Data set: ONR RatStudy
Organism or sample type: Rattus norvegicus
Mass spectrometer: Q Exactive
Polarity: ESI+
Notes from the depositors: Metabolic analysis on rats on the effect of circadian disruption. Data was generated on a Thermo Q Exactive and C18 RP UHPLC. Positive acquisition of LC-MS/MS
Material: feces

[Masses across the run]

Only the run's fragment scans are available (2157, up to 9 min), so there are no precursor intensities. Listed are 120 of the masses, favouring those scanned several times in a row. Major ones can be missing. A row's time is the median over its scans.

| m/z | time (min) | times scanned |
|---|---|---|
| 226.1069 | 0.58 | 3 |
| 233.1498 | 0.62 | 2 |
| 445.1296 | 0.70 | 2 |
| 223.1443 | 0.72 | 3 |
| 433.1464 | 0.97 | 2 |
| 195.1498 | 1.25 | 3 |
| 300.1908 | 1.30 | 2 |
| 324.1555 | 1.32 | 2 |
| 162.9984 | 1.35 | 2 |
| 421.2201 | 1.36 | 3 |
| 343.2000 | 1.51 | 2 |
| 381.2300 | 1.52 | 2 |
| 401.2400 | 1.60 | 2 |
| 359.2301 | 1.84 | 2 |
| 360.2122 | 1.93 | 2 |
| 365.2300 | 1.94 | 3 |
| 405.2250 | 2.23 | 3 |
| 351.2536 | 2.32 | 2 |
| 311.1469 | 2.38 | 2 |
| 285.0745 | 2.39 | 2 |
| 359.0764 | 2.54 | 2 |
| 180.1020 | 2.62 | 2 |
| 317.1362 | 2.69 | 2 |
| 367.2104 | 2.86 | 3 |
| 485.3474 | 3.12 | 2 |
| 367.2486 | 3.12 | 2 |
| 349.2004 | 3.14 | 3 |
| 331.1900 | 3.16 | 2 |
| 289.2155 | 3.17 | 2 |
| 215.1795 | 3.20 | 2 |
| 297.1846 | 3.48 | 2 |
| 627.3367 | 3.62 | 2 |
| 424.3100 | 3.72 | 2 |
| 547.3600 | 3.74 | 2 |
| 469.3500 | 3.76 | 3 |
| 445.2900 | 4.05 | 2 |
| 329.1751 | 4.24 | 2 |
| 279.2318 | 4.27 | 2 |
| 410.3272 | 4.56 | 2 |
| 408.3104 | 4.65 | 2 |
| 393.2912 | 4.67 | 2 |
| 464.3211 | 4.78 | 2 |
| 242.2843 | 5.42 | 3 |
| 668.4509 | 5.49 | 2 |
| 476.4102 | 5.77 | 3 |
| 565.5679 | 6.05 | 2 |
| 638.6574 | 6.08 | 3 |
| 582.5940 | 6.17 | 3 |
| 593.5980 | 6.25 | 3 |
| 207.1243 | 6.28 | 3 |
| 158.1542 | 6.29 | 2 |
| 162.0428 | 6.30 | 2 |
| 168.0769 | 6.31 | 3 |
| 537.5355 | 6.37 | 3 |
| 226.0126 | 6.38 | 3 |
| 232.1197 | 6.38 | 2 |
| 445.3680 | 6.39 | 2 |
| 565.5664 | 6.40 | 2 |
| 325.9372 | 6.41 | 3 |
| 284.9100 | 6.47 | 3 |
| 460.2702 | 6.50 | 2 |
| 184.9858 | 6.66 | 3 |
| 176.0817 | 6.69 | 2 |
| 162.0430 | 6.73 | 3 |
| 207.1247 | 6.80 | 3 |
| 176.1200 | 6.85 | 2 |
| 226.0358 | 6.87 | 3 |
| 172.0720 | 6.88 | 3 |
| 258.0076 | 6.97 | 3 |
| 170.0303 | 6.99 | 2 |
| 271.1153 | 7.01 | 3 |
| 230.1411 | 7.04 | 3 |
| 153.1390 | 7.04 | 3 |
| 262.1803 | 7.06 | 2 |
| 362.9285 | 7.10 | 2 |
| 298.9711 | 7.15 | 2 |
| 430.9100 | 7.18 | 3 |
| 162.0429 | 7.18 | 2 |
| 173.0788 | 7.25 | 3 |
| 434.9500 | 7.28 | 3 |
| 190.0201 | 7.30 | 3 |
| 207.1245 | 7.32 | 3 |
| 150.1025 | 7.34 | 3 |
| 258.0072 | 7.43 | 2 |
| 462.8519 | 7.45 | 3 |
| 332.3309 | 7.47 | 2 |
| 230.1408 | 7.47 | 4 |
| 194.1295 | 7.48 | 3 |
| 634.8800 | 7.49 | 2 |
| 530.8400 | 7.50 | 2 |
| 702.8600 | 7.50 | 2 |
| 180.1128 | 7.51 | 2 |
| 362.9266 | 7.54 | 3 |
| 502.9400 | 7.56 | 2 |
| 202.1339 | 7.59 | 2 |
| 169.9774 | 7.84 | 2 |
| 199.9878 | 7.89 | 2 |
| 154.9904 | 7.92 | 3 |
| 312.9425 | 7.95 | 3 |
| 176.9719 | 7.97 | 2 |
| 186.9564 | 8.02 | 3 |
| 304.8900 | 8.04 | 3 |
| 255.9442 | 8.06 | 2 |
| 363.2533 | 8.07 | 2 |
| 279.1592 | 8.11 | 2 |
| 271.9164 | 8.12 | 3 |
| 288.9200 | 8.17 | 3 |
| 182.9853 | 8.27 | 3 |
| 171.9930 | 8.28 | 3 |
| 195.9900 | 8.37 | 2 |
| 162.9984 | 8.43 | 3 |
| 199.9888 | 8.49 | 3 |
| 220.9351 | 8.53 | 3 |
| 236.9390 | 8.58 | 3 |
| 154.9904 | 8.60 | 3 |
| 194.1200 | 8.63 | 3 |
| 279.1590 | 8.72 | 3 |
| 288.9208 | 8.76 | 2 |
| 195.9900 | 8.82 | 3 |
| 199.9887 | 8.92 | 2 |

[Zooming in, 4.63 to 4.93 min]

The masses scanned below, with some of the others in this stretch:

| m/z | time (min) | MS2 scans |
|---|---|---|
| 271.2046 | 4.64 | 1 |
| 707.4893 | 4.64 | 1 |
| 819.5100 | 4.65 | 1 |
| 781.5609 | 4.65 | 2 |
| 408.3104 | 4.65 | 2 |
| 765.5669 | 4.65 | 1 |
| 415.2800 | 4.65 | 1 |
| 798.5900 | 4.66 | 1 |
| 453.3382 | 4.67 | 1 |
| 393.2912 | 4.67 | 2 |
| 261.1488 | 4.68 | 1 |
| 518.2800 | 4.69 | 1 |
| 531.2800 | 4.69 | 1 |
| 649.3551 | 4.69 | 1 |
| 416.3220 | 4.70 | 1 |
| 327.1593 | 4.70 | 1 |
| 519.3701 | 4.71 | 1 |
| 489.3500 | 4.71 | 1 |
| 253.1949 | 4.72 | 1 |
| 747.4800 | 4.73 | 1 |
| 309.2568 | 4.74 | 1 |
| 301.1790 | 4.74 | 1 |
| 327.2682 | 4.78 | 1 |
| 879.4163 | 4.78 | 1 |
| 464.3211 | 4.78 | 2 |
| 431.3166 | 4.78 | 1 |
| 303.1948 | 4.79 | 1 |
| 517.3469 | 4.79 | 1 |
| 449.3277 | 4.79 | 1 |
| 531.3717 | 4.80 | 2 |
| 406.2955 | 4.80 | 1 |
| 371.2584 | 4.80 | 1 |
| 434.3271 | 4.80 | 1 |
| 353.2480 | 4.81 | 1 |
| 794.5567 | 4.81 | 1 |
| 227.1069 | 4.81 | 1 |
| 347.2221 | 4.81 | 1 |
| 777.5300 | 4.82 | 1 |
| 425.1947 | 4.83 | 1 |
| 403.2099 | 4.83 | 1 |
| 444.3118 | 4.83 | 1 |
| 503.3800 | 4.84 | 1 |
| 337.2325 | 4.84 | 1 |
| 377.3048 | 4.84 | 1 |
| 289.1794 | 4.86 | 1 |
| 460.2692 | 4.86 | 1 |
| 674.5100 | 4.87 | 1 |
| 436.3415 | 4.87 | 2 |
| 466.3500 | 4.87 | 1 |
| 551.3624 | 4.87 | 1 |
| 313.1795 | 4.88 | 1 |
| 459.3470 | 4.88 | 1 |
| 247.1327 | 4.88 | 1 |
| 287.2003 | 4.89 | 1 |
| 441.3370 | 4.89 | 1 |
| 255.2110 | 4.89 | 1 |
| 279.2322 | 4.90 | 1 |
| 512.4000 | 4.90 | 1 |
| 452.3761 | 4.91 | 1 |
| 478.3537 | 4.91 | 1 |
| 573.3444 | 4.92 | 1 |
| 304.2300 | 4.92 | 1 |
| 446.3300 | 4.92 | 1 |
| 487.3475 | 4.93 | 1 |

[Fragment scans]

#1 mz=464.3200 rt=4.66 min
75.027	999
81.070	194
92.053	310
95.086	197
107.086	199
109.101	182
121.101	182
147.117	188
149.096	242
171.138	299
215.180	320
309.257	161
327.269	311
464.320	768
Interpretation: Assigned ions: 327.269 C23H35O+, 215.180 C16H23+, 171.138 C10H19O2+, 149.096 C10H13O+, 92.053 C3H10NS+, 75.027 C3H7S+. Ion formula probably C27H46NO3S+.
Structure candidates for C27H45NO3S [M+H]+, most likely first: CSCCNC(=O)CCC(C)C1CCC2C3CCC4CC(O)CCC4(C)C3CC(=O)C12C (in silico), p=0.12 | not listed, p=0.88

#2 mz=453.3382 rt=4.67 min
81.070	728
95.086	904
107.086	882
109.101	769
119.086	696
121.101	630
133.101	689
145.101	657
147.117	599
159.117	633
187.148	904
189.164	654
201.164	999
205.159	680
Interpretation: Peaks explained: 201.164 C15H21+, 187.148 C14H19+, 95.086 C7H11+. Ion formula C30H45O3+; adduct and structure open. Likely class: Prenol lipids.

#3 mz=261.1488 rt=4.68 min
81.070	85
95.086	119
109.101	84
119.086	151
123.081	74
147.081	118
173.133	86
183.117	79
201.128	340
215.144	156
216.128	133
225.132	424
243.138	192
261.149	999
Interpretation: Peaks explained: 243.138 C16H19O2+, 215.144 C15H19O+, 201.128 C14H17O+, 147.081 C10H11O+, 119.086 C9H11+, 95.086 C7H11+. Ion C16H21O3+, likely [M+H]+ of C16H20O3; structure open.

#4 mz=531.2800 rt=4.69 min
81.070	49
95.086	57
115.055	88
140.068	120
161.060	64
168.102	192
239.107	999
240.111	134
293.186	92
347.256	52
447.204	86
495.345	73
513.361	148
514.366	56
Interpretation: Fragments with one fitting formula: 115.055 C9H7+, 95.086 C7H11+.

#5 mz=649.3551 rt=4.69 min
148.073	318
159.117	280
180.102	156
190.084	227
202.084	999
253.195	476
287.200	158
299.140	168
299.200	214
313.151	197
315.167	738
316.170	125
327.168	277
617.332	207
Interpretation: Assigned ions: 617.332 C33H46N4NaO6+, 253.195 C19H25+, 202.084 C10H13NNaO2+, 190.084 C9H13NNaO2+, 159.117 C12H15+, 148.073 C7H11NNaO+. Ion formula probably C34H50N4NaO7+.

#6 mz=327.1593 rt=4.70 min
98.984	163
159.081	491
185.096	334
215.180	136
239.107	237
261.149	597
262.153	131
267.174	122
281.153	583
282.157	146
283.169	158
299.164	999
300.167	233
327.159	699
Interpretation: Peaks explained: 299.164 C19H23O3+, 281.153 C19H21O2+, 261.149 C16H21O3+, 159.081 C11H11O+. Ion formula probably C20H23O4+.

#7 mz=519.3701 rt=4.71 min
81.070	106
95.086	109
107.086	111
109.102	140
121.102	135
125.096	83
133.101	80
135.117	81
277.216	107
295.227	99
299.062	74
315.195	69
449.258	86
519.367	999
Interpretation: Ion formula probably C31H51O6+. This scan alone may not settle the call.

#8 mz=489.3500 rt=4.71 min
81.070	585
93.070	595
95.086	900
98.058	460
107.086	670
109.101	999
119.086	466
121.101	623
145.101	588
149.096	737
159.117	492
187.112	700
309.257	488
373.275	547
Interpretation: Fragments with one fitting formula: 121.101 C9H13+, 109.101 C8H13+, 107.086 C8H11+, 95.086 C7H11+, 93.070 C7H9+.

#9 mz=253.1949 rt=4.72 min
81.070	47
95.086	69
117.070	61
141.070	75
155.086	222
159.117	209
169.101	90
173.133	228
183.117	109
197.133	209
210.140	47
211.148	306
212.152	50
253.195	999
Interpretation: Peaks explained: 211.148 C16H19+, 173.133 C13H17+, 159.117 C12H15+, 155.086 C12H11+. Ion formula C19H25+; adduct and structure open.

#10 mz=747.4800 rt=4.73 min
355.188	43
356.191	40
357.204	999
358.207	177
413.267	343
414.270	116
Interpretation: [2M+Na]+ of C22H34O4; a weak lead is Diheptyl phthalate, CCCCCCCOC(=O)c1ccccc1C(=O)OCCCCCCC or something close to it. Likely class: Benzene and substituted derivatives. Another ion of the same compound would help confirm this.

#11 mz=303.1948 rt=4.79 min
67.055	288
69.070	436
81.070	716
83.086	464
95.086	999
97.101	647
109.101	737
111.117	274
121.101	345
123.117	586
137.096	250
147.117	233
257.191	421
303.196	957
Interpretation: Fragment formulas: 109.101 C8H13+, 97.101 C7H13+, 95.086 C7H11+, 81.070 C6H9+. Ion formula C19H27O3+; adduct and structure open.

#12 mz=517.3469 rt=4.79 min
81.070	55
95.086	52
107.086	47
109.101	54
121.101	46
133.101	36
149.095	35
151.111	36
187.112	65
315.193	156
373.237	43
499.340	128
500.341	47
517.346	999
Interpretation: Fragments with one fitting formula: 121.101 C9H13+, 109.101 C8H13+, 107.086 C8H11+, 95.086 C7H11+, 81.070 C6H9+.

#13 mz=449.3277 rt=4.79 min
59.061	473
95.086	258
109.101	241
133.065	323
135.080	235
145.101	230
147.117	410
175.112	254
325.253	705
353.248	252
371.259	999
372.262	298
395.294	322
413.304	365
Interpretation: Fragments: 371.259 C24H35O3+, 147.117 C11H15+. Ion formula probably C27H45O5+.

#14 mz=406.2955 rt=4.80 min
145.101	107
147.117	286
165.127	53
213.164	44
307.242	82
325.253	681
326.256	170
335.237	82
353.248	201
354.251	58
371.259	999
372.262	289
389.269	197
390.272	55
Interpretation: Fragments: 371.259 C24H35O3+, 325.253 C23H33O+, 147.117 C11H15+. Ion C24H40NO4+, likely [M+NH4]+ of C24H36O4; structure open. Likely class: Steroids and steroid derivatives.
Structure candidates for C24H36O4 [M+NH4]+, most likely first: 3,12-Diketocholanic acid, CC(CCC(=O)O)C1CCC2C3CCC4CC(=O)CCC4(C)C3CC(=O)C12C, p=0.45 | 3,7-Diketocholanic acid, CC(CCC(=O)O)C1CCC2C3C(=O)CC4CC(=O)CCC4(C)C3CCC12C, p=0.07 | not listed, p=0.48

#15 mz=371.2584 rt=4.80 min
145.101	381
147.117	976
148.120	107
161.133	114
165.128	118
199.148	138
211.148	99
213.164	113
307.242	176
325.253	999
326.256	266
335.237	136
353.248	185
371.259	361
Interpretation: Comes out with scan 14, and together they fit one molecule, C24H36O4, as [M+NH4]+ there and [M+H-H2O]+ here. The ion is then C24H35O3+.

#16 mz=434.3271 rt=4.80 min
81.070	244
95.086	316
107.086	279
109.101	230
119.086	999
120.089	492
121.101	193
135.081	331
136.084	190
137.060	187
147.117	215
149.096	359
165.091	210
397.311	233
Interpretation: Fragments: 149.096 C10H13O+, 135.081 C9H11O+, 119.086 C9H11+, 107.086 C8H11+, 95.086 C7H11+, 81.070 C6H9+. Ion formula C26H44NO4+; adduct and structure open.

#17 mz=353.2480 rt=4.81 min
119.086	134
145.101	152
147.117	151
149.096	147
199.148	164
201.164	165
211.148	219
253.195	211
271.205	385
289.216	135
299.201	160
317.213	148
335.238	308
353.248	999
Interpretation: Ion formula probably C24H33O2+. May be an in-source fragment.

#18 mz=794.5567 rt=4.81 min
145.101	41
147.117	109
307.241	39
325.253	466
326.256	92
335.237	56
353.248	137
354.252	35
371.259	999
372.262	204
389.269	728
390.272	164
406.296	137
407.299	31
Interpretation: Comes out with scan 14, and the two masses fit one molecule, C24H36O4, as [M+NH4]+ there and [2M+NH4]+ here. Tentatively 3,12-Diketocholanic acid, CC(CCC(=O)O)C1CCC2C3CCC4CC(=O)CCC4(C)C3CC(=O)C12C (C24H36O4, [2M+NH4]+). Likely class: Steroids and steroid derivatives. Another ion of the same compound would help confirm this.

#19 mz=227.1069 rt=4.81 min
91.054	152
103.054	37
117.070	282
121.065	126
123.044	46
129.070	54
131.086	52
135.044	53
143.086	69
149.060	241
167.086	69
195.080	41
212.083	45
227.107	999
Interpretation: Peaks explained: 149.060 C9H9O2+, 121.065 C8H9O+, 117.070 C9H9+, 91.054 C7H7+. Ion formula C15H15O2+; adduct and structure open.

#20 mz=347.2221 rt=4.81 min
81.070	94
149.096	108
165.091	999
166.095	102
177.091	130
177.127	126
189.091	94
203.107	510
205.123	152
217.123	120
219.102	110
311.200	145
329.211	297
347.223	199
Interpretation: Fragment formulas: 329.211 C21H29O3+, 205.123 C13H17O2+, 203.107 C13H15O2+, 165.091 C10H13O2+. Ion C21H31O4+, likely [M+H]+ of C21H30O4; structure open.
Structure candidates for C21H30O4 [M+H]+, most likely first: Cc1c(C)c2c(c(C)c1O)C=CC(C)(CCCC(C)CCC(=O)O)O2 (in silico), p=0.13 | not listed, p=0.87

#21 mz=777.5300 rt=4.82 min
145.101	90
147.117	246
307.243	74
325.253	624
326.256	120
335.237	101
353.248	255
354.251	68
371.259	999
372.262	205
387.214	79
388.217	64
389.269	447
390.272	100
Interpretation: Elutes with scan 18, and together they fit one molecule, C24H36O4, as [2M+NH4]+ there and [2M+H]+ here. That would make the ion C48H73O8+.

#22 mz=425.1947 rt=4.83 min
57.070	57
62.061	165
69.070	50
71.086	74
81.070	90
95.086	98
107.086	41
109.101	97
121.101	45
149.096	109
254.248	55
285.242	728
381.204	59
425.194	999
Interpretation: Ion formula probably C23H30NaO6+. Another ion of the same compound would help confirm this.

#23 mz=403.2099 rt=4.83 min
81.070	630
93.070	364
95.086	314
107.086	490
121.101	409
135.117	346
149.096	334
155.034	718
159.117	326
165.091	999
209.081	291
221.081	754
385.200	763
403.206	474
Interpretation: Ion C23H31O6+, likely [M+H]+ of C23H30O6; structure open. This scan alone may not settle the call.

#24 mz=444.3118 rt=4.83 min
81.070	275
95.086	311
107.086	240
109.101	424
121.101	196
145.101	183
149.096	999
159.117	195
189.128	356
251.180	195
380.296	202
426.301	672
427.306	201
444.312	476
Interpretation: Fragments: 426.301 C27H40NO3+, 189.128 C13H17O+, 149.096 C10H13O+, 109.101 C8H13+, 95.086 C7H11+, 81.070 C6H9+. Ion formula C27H42NO4+; adduct and structure open.

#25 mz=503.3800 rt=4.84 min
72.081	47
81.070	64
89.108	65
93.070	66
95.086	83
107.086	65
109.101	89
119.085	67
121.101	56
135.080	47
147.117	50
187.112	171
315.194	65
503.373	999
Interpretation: Ranked ion formulas (unconfirmed): C25H51N4O6+ 0.13. Fragments with one fitting formula: 119.085 C9H11+, 109.101 C8H13+, 107.086 C8H11+, 95.086 C7H11+, 93.070 C7H9+.

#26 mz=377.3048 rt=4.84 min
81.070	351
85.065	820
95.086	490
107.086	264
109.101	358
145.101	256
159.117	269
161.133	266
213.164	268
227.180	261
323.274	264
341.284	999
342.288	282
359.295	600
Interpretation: Peaks explained: 359.295 C24H39O2+, 341.284 C24H37O+, 109.101 C8H13+, 95.086 C7H11+, 85.065 C5H9O+, 81.070 C6H9+. Ion formula C24H41O3+; adduct and structure open. Likely class: Steroids and steroid derivatives.

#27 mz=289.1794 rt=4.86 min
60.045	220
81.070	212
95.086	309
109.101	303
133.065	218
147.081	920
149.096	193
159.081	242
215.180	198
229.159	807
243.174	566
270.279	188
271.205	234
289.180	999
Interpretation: Assigned ions: 243.174 C17H23O+, 229.159 C16H21O+, 147.081 C10H11O+, 95.086 C7H11+. Ion formula C18H25O3+; adduct and structure open.

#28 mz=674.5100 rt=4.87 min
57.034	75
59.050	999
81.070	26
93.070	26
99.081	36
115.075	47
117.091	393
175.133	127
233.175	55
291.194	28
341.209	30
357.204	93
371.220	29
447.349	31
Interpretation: Fragment formulas: 175.133 C9H19O3+, 117.091 C6H13O2+, 59.050 C3H7O+. C33H68O12, seen as [M+NH4]+; assigned to PPG (11), CC(O)COC(C)COC(C)COC(C)COC(C)COC(C)COC(C)COC(C)COC(C)COC(C)COC(C)CO. Likely class: Organooxygen compounds.
Structure candidates for C33H68O12 [M+NH4]+, most likely first: PPG (11), CC(O)COC(C)COC(C)COC(C)COC(C)COC(C)COC(C)COC(C)COC(C)COC(C)COC(C)CO, p=0.92 | not listed, p=0.08

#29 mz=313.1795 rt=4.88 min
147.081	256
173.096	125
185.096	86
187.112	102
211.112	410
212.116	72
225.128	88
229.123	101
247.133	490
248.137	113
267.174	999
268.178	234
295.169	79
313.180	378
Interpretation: Assigned product ions: 267.174 C19H23O+, 247.133 C15H19O3+. Ion formula C20H25O3+; adduct and structure open.

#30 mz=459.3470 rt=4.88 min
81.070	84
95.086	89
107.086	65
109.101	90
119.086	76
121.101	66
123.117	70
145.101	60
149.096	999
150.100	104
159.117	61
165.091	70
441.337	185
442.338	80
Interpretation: Ion formula probably C29H47O4+.

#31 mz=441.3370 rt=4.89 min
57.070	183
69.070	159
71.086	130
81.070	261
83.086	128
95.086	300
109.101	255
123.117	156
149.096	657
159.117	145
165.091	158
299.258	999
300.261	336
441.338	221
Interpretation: Assigned product ions: 299.258 C18H35O3+, 149.096 C10H13O+, 95.086 C7H11+. Ion formula C29H45O3+; adduct and structure open.

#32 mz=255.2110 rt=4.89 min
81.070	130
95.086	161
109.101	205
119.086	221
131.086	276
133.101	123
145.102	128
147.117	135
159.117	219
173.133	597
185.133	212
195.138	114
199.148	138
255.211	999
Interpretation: Assigned product ions: 173.133 C13H17+, 131.086 C10H11+. Ion formula C19H27+; adduct and structure open.
Structure candidates for C19H28O [M+H-H2O]+, most likely first: 18-Norabieta-8,11,13-trien-4-ol, CC(C)c1ccc2c(c1)CCC1C(C)(O)CCCC21C, p=0.10 | not listed, p=0.90

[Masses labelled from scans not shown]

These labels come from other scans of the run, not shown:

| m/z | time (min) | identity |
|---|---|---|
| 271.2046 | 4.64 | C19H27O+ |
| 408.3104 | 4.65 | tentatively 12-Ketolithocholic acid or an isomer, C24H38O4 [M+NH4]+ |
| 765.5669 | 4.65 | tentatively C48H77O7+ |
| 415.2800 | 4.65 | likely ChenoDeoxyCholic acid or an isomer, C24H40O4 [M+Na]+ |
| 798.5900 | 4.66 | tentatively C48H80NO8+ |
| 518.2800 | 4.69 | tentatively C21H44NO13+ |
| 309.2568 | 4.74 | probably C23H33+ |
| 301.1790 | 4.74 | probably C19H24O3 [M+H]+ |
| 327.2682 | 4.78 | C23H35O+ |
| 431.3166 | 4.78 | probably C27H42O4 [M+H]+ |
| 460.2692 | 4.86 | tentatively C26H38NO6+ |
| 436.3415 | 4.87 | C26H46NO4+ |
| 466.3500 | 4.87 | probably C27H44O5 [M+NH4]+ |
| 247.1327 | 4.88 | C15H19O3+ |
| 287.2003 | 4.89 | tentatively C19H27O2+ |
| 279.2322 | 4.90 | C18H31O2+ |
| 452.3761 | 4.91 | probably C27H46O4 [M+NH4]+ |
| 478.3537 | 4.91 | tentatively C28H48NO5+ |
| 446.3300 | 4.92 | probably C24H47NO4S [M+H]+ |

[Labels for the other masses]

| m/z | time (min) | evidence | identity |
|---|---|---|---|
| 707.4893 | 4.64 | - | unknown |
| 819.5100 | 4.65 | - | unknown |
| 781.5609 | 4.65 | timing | probably [2M+H]+ of the molecule that gives 408.3104 (tentatively 12-Ketolithocholic acid or an isomer) |
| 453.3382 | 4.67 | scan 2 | C30H45O3+ |
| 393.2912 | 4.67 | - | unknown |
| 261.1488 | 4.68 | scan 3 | probably C16H20O3 [M+H]+ |
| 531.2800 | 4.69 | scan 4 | unknown |
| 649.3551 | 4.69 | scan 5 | tentatively C34H50N4NaO7+ |
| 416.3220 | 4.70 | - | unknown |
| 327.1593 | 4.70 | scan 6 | tentatively C20H23O4+ |
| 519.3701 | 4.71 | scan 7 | tentatively C31H51O6+ |
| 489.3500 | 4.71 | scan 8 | unknown |
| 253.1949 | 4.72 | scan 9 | C19H25+ |
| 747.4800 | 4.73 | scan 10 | tentatively Diheptyl phthalate or an isomer, C22H34O4 [2M+Na]+, usually a lab contaminant |
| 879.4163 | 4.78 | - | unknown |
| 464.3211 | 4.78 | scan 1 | tentatively C27H46NO3S+ |
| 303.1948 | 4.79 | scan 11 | C19H27O3+ |
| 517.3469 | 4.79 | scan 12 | unknown |
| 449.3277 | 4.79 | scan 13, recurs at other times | tentatively C27H45O5+ (perhaps background, or a peak's tail) |
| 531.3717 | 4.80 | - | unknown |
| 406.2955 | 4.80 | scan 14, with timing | probably [M+NH4]+ of the molecule that gives 794.5567 (tentatively 3,12-Diketocholanic acid) |
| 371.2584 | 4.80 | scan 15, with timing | probably [M+H-H2O]+ of the molecule that gives 794.5567 (tentatively 3,12-Diketocholanic acid) |
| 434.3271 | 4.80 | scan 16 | C26H44NO4+ |
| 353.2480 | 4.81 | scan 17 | tentatively C24H33O2+ |
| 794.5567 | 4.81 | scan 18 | tentatively 3,12-Diketocholanic acid, C24H36O4 [2M+NH4]+ |
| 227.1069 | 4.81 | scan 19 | C15H15O2+ |
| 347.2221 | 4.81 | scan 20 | probably C21H30O4 [M+H]+ |
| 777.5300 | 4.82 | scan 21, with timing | probably [2M+H]+ of the molecule that gives 794.5567 (tentatively 3,12-Diketocholanic acid) |
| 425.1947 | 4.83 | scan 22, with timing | probably [M+Na]+ of the molecule that gives 403.2099 (C23H30O6) |
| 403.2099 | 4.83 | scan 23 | probably C23H30O6 [M+H]+ |
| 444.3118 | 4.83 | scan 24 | C27H42NO4+ |
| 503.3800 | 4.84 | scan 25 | unknown |
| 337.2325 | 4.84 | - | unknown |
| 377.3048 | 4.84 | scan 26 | C24H41O3+ |
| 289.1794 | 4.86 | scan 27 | C18H25O3+ |
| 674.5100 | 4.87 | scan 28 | PPG (11), C33H68O12 [M+NH4]+, usually a lab contaminant |
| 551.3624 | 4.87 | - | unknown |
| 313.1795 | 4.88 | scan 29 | C20H25O3+ |
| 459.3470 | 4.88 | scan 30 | tentatively C29H47O4+ |
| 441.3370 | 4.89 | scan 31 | C29H45O3+ |
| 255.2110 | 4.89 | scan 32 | C19H27+ |
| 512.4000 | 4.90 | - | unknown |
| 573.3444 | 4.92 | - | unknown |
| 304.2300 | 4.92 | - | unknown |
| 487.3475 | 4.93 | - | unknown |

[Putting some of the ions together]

- At 4.65 min, 2 masses probably come from one molecule, tentatively 12-Ketolithocholic acid or an isomer (C24H38O4): 408.3104 [M+NH4]+ and 781.5609 [2M+H]+.
- At 4.81 min, 4 masses probably come from one molecule, tentatively 3,12-Diketocholanic acid (C24H36O4): 794.5567 [2M+NH4]+, 406.2955 [M+NH4]+, 371.2584 [M+H-H2O]+ and 777.5300 [2M+H]+.
- At 4.83 min, 2 masses probably come from one molecule, C23H30O6: 403.2099 [M+H]+ and 425.1947 [M+Na]+.